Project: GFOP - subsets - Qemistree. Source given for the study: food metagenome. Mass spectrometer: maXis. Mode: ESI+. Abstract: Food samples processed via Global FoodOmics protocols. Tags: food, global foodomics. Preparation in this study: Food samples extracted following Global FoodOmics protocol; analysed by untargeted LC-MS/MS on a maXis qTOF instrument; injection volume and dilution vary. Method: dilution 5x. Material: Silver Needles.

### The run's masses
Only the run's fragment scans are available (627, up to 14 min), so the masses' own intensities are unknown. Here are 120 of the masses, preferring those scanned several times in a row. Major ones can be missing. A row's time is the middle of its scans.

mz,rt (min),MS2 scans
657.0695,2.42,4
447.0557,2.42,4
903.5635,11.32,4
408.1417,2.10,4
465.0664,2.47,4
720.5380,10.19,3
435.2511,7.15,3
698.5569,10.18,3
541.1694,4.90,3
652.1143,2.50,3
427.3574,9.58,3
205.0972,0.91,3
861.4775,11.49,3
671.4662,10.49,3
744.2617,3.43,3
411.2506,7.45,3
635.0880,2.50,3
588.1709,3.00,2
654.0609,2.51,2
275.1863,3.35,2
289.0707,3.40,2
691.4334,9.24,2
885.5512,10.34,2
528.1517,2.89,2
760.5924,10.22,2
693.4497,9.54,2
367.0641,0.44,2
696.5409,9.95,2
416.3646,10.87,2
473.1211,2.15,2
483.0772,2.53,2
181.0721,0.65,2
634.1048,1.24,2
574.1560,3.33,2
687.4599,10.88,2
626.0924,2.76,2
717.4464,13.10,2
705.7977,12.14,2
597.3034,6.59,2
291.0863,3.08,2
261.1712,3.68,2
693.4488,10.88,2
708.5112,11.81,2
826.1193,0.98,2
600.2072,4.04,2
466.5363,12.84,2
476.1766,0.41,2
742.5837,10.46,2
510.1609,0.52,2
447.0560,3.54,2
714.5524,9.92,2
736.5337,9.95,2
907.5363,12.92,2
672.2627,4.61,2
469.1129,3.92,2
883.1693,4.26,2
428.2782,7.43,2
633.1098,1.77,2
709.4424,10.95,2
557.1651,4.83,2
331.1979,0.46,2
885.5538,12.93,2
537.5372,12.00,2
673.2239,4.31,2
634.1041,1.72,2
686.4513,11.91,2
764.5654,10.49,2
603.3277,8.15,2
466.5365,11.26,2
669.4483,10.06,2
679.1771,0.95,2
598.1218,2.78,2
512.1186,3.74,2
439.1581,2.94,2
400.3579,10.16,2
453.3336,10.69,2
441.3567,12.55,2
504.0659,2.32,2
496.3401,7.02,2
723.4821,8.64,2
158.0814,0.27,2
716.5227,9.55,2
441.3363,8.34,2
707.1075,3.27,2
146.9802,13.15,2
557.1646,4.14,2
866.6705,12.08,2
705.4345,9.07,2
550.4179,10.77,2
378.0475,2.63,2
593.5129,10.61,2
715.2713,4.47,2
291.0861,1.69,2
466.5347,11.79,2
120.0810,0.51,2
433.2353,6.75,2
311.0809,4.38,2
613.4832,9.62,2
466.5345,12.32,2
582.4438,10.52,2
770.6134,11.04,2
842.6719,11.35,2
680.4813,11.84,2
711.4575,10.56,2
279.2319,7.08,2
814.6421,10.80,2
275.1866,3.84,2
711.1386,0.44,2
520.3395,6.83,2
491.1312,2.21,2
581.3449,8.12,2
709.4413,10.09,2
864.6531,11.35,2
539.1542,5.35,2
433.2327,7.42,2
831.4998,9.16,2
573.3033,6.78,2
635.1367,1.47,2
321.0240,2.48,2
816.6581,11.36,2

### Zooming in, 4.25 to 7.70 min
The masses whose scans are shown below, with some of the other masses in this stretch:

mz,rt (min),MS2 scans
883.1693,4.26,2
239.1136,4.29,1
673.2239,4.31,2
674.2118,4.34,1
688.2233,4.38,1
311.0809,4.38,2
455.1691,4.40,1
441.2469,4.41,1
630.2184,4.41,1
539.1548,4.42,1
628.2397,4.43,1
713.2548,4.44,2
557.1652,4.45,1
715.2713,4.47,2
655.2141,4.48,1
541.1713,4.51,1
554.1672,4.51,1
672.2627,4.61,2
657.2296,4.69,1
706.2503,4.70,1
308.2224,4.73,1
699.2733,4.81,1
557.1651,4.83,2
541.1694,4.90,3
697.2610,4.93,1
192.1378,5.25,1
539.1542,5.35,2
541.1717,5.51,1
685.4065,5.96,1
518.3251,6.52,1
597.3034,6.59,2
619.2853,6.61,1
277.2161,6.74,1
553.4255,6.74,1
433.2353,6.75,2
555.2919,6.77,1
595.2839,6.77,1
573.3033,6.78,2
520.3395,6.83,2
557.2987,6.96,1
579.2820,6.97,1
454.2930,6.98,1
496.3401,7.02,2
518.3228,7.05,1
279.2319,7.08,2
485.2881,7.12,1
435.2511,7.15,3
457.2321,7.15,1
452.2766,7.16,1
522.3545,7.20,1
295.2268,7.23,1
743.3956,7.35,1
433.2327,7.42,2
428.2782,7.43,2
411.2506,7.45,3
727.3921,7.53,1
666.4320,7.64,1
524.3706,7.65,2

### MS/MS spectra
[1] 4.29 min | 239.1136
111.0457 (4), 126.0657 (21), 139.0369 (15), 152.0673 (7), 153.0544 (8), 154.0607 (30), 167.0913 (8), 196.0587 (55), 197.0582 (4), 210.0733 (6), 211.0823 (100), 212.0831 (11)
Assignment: Losses from the precursor: C2H4 to 211.0823. Assigned ions: 211.0823 C8H11N4O3+, 154.0607 C6H8N3O2+, 126.0657 C5H8N3O+. Tentatively 8-Ethoxycaffeine, CCOc1nc2c(c(=O)n(C)c(=O)n2C)n1C (C10H14N4O3, [M+H]+). (p = 0.69). Likely class: Imidazopyrimidines.
Ranked candidates for C10H14N4O3 [M+H]+: 8-Ethoxycaffeine, CCOc1nc2c(c(=O)n(C)c(=O)n2C)n1C 69%; other 31%

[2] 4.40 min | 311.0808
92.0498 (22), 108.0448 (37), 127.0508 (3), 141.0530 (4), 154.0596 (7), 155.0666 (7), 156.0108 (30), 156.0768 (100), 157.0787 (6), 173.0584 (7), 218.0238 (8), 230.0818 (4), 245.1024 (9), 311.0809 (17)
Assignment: [M+H]+ of C12H14N4O4S, probably Sulfadimethoxine, COc1cc(NS(=O)(=O)c2ccc(N)cc2)nc(OC)n1. (p = 0.79).
Ranked candidates for C12H14N4O4S [M+H]+: Sulfadimethoxine, COc1cc(NS(=O)(=O)c2ccc(N)cc2)nc(OC)n1 79%; sulphamoprine, COc1cc(OC)nc(NS(=O)(=O)c2ccc(N)cc2)n1 9%; Sulfadoxine, COc1ncnc(NS(=O)(=O)c2ccc(N)cc2)c1OC 5%; other 7%

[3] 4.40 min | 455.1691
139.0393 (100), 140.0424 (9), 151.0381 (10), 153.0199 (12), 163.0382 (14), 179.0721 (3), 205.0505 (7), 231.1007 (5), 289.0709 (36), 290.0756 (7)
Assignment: Tentative composition C25H27O8+. (p = 0.76)

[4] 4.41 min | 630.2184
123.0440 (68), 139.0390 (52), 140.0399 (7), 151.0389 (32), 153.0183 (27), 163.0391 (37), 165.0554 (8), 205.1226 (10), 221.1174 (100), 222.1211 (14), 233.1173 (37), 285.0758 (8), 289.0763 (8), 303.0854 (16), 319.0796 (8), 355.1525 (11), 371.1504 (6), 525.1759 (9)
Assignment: Tentative composition C31H36NO13+. (p = 0.66)

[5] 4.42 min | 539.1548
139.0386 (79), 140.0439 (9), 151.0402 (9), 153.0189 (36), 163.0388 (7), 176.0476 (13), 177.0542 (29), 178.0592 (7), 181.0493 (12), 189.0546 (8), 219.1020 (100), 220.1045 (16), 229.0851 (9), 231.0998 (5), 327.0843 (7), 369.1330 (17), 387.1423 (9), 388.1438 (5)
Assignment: Tentative composition C28H27O11+. Another ion of the same compound would help confirm this. (p = 0.84)

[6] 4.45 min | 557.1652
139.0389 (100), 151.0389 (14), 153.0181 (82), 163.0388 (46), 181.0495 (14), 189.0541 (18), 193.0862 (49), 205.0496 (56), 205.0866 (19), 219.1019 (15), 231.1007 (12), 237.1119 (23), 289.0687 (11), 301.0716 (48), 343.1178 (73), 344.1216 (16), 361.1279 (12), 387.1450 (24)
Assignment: Ion C28H29O12+, likely [M+H]+ of C28H28O12; structure open. (p = 0.88)

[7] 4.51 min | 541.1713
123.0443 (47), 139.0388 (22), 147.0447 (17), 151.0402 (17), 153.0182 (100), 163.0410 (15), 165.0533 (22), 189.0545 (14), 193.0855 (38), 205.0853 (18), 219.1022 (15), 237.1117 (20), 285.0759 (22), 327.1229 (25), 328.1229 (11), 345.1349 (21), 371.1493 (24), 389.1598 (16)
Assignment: Ion C28H29O11+, likely [M+H]+ of C28H28O11; structure open. (p = 0.76)

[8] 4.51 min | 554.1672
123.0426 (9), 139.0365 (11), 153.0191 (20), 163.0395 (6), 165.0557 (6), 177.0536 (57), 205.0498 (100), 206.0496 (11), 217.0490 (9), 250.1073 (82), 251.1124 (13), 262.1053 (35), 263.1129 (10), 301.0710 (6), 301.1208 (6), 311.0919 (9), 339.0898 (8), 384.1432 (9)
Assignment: Purines I-IV gallate, CCN1C(=O)CCC1c1c(O)cc(O)c2c1OC(c1ccc(O)c(O)c1)C(OC(=O)c1cc(O)c(O)c(O)c1)C2 or a close isomer (C28H27NO11, [M+H]+). (p = 0.91). Likely class: Flavonoids.
Ranked candidates for C28H27NO11 [M+H]+: Purines I-IV gallate, CCN1C(=O)CCC1c1c(O)cc(O)c2c1OC(c1ccc(O)c(O)c1)C(OC(=O)c1cc(O)c(O)c(O)c1)C2 28%; other 72%

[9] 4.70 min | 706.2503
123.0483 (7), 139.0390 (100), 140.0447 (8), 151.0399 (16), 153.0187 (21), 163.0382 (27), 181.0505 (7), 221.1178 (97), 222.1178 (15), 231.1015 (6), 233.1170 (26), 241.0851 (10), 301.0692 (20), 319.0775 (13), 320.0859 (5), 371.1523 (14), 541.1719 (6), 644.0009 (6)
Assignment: By mass alone: 139.0390 C7H7O3+. Formula candidates: C35H40ClF3N3O7+, score 0.84. The first would be C35H39ClF3N3O7 as [M+H]+.

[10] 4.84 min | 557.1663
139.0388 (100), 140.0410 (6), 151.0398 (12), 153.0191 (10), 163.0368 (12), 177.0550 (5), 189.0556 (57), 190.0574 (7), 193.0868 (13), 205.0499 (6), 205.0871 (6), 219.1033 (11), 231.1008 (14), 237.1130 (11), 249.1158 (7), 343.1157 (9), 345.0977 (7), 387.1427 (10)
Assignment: Ion C28H29O12+, likely [M+H]+ of C28H28O12; structure open. (p = 0.86)

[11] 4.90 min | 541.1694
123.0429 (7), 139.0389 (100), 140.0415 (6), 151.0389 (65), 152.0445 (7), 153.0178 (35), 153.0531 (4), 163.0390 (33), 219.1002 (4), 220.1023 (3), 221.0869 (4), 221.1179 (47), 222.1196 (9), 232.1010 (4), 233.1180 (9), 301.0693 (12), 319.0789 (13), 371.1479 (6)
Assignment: Ion formula C28H29O11+; adduct and structure open. A better scan would help confirm this. (p = 0.91)

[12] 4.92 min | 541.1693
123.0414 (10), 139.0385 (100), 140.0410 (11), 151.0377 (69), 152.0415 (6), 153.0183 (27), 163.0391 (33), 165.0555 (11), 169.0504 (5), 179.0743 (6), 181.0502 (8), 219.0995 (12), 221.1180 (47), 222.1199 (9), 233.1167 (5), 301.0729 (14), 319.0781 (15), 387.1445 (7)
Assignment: Ion formula C28H29O11+; adduct and structure open. A better scan would help confirm this. (p = 0.91)

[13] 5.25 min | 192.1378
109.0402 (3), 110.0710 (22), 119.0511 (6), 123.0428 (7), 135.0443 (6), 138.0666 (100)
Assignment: Tentative composition C12H18NO+. Much of the strong signal is not assigned to this ion.

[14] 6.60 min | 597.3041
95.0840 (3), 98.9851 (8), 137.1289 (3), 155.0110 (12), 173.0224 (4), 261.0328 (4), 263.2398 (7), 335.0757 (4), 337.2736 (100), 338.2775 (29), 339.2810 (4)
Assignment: Tentatively the lipid LPI 18:2 (C27H49O12P, [M+H]+). (p = 0.67)

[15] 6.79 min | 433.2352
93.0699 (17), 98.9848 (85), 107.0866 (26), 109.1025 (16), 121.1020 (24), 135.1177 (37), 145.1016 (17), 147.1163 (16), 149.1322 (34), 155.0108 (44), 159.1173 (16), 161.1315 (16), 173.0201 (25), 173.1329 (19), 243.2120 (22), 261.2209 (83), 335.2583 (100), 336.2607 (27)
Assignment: Ion formula C21H38O7P+; adduct and structure open. (p = 1.00) Likely class: Glycerophospholipids.

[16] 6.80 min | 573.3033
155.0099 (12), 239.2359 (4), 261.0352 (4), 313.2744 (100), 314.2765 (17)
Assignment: Probably LPI 16:0, C25H49O12P, as [M+H]+. (p = 0.90)

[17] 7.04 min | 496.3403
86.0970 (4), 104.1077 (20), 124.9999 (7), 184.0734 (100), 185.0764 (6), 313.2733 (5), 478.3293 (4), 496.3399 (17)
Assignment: Fragments: 313.2733 C19H37O3+, 184.0734 C5H15NO4P+, 124.9999 C2H6O4P+, 104.1077 C5H14NO+. lysophosphatidylcholine; LPC 16:0; C24H50NO7P; [M+H]+.

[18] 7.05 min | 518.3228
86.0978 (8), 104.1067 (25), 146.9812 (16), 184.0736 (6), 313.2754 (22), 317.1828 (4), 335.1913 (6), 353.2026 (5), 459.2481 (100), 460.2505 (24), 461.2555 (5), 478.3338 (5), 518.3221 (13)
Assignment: Comes out with scan 17, and together they fit one molecule, C24H50NO7P, as [M+H]+ there and [M+Na]+ here. Lipid LPC 16:0 (C24H50NO7P, [M+Na]+); chains and positions are not fixed. (p = 0.96)

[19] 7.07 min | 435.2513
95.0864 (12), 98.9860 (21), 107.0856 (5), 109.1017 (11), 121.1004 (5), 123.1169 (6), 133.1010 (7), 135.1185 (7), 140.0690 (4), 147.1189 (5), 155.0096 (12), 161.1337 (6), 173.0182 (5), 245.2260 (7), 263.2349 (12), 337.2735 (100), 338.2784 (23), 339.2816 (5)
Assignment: Probably LPA 18:2, C21H39O7P, as [M+H]+. A better scan would help confirm this. (p = 0.72)

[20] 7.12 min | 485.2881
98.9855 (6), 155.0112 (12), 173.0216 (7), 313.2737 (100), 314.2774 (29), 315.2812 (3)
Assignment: Assigned product ions: 313.2737 C19H37O3+, 155.0112 C3H8O5P+. Lipid LPG 16:0 (C22H45O9P, [M+H]+), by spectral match.

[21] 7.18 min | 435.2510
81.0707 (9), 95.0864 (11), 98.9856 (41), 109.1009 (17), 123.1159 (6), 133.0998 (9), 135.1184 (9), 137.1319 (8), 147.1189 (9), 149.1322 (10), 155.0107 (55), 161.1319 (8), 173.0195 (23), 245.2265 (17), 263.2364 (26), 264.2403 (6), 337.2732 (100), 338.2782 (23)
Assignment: Losses from the precursor: H3PO4 to 337.2732. Tentatively the lipid LPA 18:2 (C21H39O7P, [M+H]+). (p = 0.58)

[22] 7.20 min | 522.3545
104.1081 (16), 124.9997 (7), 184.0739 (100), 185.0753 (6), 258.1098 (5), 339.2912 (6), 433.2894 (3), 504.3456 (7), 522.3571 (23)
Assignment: LPC 18:1, C26H52NO7P, [M+H]+; lysophosphatidylcholine by its class-specific fragments. The chain is known only by its carbons and double bonds.

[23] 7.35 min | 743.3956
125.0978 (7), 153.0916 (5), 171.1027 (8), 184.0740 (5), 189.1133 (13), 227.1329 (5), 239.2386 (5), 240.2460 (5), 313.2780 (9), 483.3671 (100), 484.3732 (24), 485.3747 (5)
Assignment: Tentatively the lipid PI 25:1;O2 (C34H63O15P, [M+H]+). (p = 0.67)

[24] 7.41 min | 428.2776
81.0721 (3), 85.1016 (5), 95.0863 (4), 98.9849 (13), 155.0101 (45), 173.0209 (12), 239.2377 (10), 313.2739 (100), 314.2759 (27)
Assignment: Ion formula C19H43NO7P+; adduct and structure open. A better scan would help confirm this.

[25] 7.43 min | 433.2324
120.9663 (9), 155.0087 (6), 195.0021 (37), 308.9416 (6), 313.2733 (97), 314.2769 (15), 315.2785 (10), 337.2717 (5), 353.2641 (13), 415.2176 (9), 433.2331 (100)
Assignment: Ion formula C19H39NaO7P+; adduct and structure open. Another ion of the same compound would help confirm this.

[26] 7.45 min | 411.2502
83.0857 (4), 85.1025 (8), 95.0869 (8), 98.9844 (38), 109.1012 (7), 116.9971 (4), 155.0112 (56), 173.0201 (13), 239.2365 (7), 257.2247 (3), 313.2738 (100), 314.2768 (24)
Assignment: Losses from the precursor: H3PO4 to 313.2738. Probably LPA 16:0, C19H39O7P, as [M+H]+. (p = 0.78)

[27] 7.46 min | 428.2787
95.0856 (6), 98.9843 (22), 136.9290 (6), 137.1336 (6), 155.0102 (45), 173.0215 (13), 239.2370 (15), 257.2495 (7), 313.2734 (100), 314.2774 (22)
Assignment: Comes out with scan 26, and the two masses fit one molecule, C19H39O7P, as [M+H]+ there and [M+NH4]+ here. So this ion is probably C19H43NO7P+.

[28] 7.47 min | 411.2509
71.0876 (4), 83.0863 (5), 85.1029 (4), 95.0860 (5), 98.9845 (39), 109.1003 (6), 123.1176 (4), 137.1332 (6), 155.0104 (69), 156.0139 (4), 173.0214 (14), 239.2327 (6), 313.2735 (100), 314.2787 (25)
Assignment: Losses from the precursor: H3PO4 to 313.2735. Assigned ions: 313.2735 C19H37O3+, 173.0214 C3H10O6P+, 155.0104 C3H8O5P+, 98.9845 H4O4P+. Probably LPA 16:0, C19H39O7P, as [M+H]+. (p = 0.78)

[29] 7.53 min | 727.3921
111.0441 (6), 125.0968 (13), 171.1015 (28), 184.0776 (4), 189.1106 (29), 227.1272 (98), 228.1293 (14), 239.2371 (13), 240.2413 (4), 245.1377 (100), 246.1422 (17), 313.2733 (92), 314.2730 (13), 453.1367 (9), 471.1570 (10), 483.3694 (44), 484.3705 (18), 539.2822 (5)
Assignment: Tentatively the lipid SQDG 25:1;O2 (C34H62O14S, [M+H]+). (p = 0.53)

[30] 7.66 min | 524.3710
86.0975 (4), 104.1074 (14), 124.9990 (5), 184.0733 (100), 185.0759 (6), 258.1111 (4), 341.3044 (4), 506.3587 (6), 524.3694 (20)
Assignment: Lipid: LPC 18:0 (C26H54NO7P, [M+H]+).

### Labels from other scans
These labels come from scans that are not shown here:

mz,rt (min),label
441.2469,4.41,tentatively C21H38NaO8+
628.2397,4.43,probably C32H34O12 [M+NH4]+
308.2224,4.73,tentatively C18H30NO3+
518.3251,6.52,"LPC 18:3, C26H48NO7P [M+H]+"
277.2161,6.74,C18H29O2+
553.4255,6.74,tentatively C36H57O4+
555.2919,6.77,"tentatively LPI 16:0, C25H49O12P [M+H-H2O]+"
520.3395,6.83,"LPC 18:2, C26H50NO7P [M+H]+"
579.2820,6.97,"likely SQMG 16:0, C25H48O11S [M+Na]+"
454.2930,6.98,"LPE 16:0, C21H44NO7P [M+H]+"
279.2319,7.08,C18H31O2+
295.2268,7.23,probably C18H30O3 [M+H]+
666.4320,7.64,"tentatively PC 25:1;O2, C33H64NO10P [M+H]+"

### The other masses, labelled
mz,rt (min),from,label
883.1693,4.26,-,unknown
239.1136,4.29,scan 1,"tentatively 8-Ethoxycaffeine, C10H14N4O3 [M+H]+"
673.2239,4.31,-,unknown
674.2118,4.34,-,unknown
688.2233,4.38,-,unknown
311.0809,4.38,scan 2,"likely Sulfadimethoxine, C12H14N4O4S [M+H]+, often an added standard"
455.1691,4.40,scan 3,tentatively C25H27O8+
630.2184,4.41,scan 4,tentatively C31H36NO13+
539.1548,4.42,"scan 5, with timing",probably [M+H-H2O]+ of the molecule that gives 557.1652 (C28H28O12)
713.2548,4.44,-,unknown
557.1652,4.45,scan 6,probably C28H28O12 [M+H]+
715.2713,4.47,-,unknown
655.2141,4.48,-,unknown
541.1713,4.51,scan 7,probably C28H28O11 [M+H]+
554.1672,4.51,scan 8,"Purines I-IV gallate or an isomer, C28H27NO11 [M+H]+"
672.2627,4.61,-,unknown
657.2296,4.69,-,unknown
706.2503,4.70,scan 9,unknown
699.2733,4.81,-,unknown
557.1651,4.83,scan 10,probably C28H28O12 [M+H]+
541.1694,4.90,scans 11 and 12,probably C28H29O11+
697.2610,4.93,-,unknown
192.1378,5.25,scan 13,tentatively C12H18NO+ (the spectrum may be mixed)
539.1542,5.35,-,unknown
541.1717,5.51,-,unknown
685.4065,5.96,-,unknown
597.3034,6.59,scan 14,"tentatively LPI 18:2, C27H49O12P [M+H]+"
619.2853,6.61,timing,probably [M+Na]+ of the molecule that gives 597.3034 (tentatively LPI 18:2)
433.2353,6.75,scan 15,C21H38O7P+
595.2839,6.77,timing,probably [M+Na]+ of the molecule that gives 573.3033 (likely LPI 16:0)
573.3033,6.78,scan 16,"likely LPI 16:0, C25H49O12P [M+H]+"
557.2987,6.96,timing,probably [M+H]+ of the molecule that gives 579.2820 (likely SQMG 16:0)
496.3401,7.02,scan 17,"LPC 16:0, C24H50NO7P [M+H]+"
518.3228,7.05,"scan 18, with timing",probably [M+Na]+ of the molecule that gives 496.3401 (LPC 16:0)
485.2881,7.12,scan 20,"putatively LPG 16:0, C22H45O9P [M+H]+"
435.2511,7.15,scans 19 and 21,"likely LPA 18:2, C21H39O7P [M+H]+"
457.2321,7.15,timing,probably [M+Na]+ of the molecule that gives 435.2511 (likely LPA 18:2)
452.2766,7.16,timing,probably [M+NH4]+ of the molecule that gives 435.2511 (likely LPA 18:2)
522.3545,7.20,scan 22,"LPC 18:1, C26H52NO7P [M+H]+"
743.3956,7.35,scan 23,"tentatively PI 25:1;O2, C34H63O15P [M+H]+"
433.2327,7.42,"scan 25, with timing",probably [M+Na]+ of the molecule that gives 411.2506 (likely LPA 16:0)
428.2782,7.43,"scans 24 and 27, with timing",probably [M+NH4]+ of the molecule that gives 411.2506 (likely LPA 16:0)
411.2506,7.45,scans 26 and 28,"likely LPA 16:0, C19H39O7P [M+H]+"
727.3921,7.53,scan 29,"tentatively SQDG 25:1;O2, C34H62O14S [M+H]+"
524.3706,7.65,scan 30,"LPC 18:0, C26H54NO7P [M+H]+"

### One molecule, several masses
- At 4.45 min, 2 masses probably come from one molecule, C28H28O12: 557.1652 [M+H]+ and 539.1548 [M+H-H2O]+.
- At 6.59 min, 2 masses probably come from one molecule, tentatively LPI 18:2 (C27H49O12P): 597.3034 [M+H]+ and 619.2853 [M+Na]+.
- At 6.78 min, 2 masses probably come from one molecule, likely LPI 16:0 (C25H49O12P): 573.3033 [M+H]+ and 595.2839 [M+Na]+.
- At 6.97 min, 2 masses probably come from one molecule, likely SQMG 16:0 (C25H48O11S): 579.2820 [M+Na]+ and 557.2987 [M+H]+.
- At 7.02 min, 2 masses probably come from one molecule, LPC 16:0 (C24H50NO7P): 496.3401 [M+H]+ and 518.3228 [M+Na]+.
- At 7.15 min, 3 masses probably come from one molecule, likely LPA 18:2 (C21H39O7P): 435.2511 [M+H]+, 457.2321 [M+Na]+ and 452.2766 [M+NH4]+.
- At 7.45 min, 3 masses probably come from one molecule, likely LPA 16:0 (C19H39O7P): 411.2506 [M+H]+, 433.2327 [M+Na]+ and 428.2782 [M+NH4]+.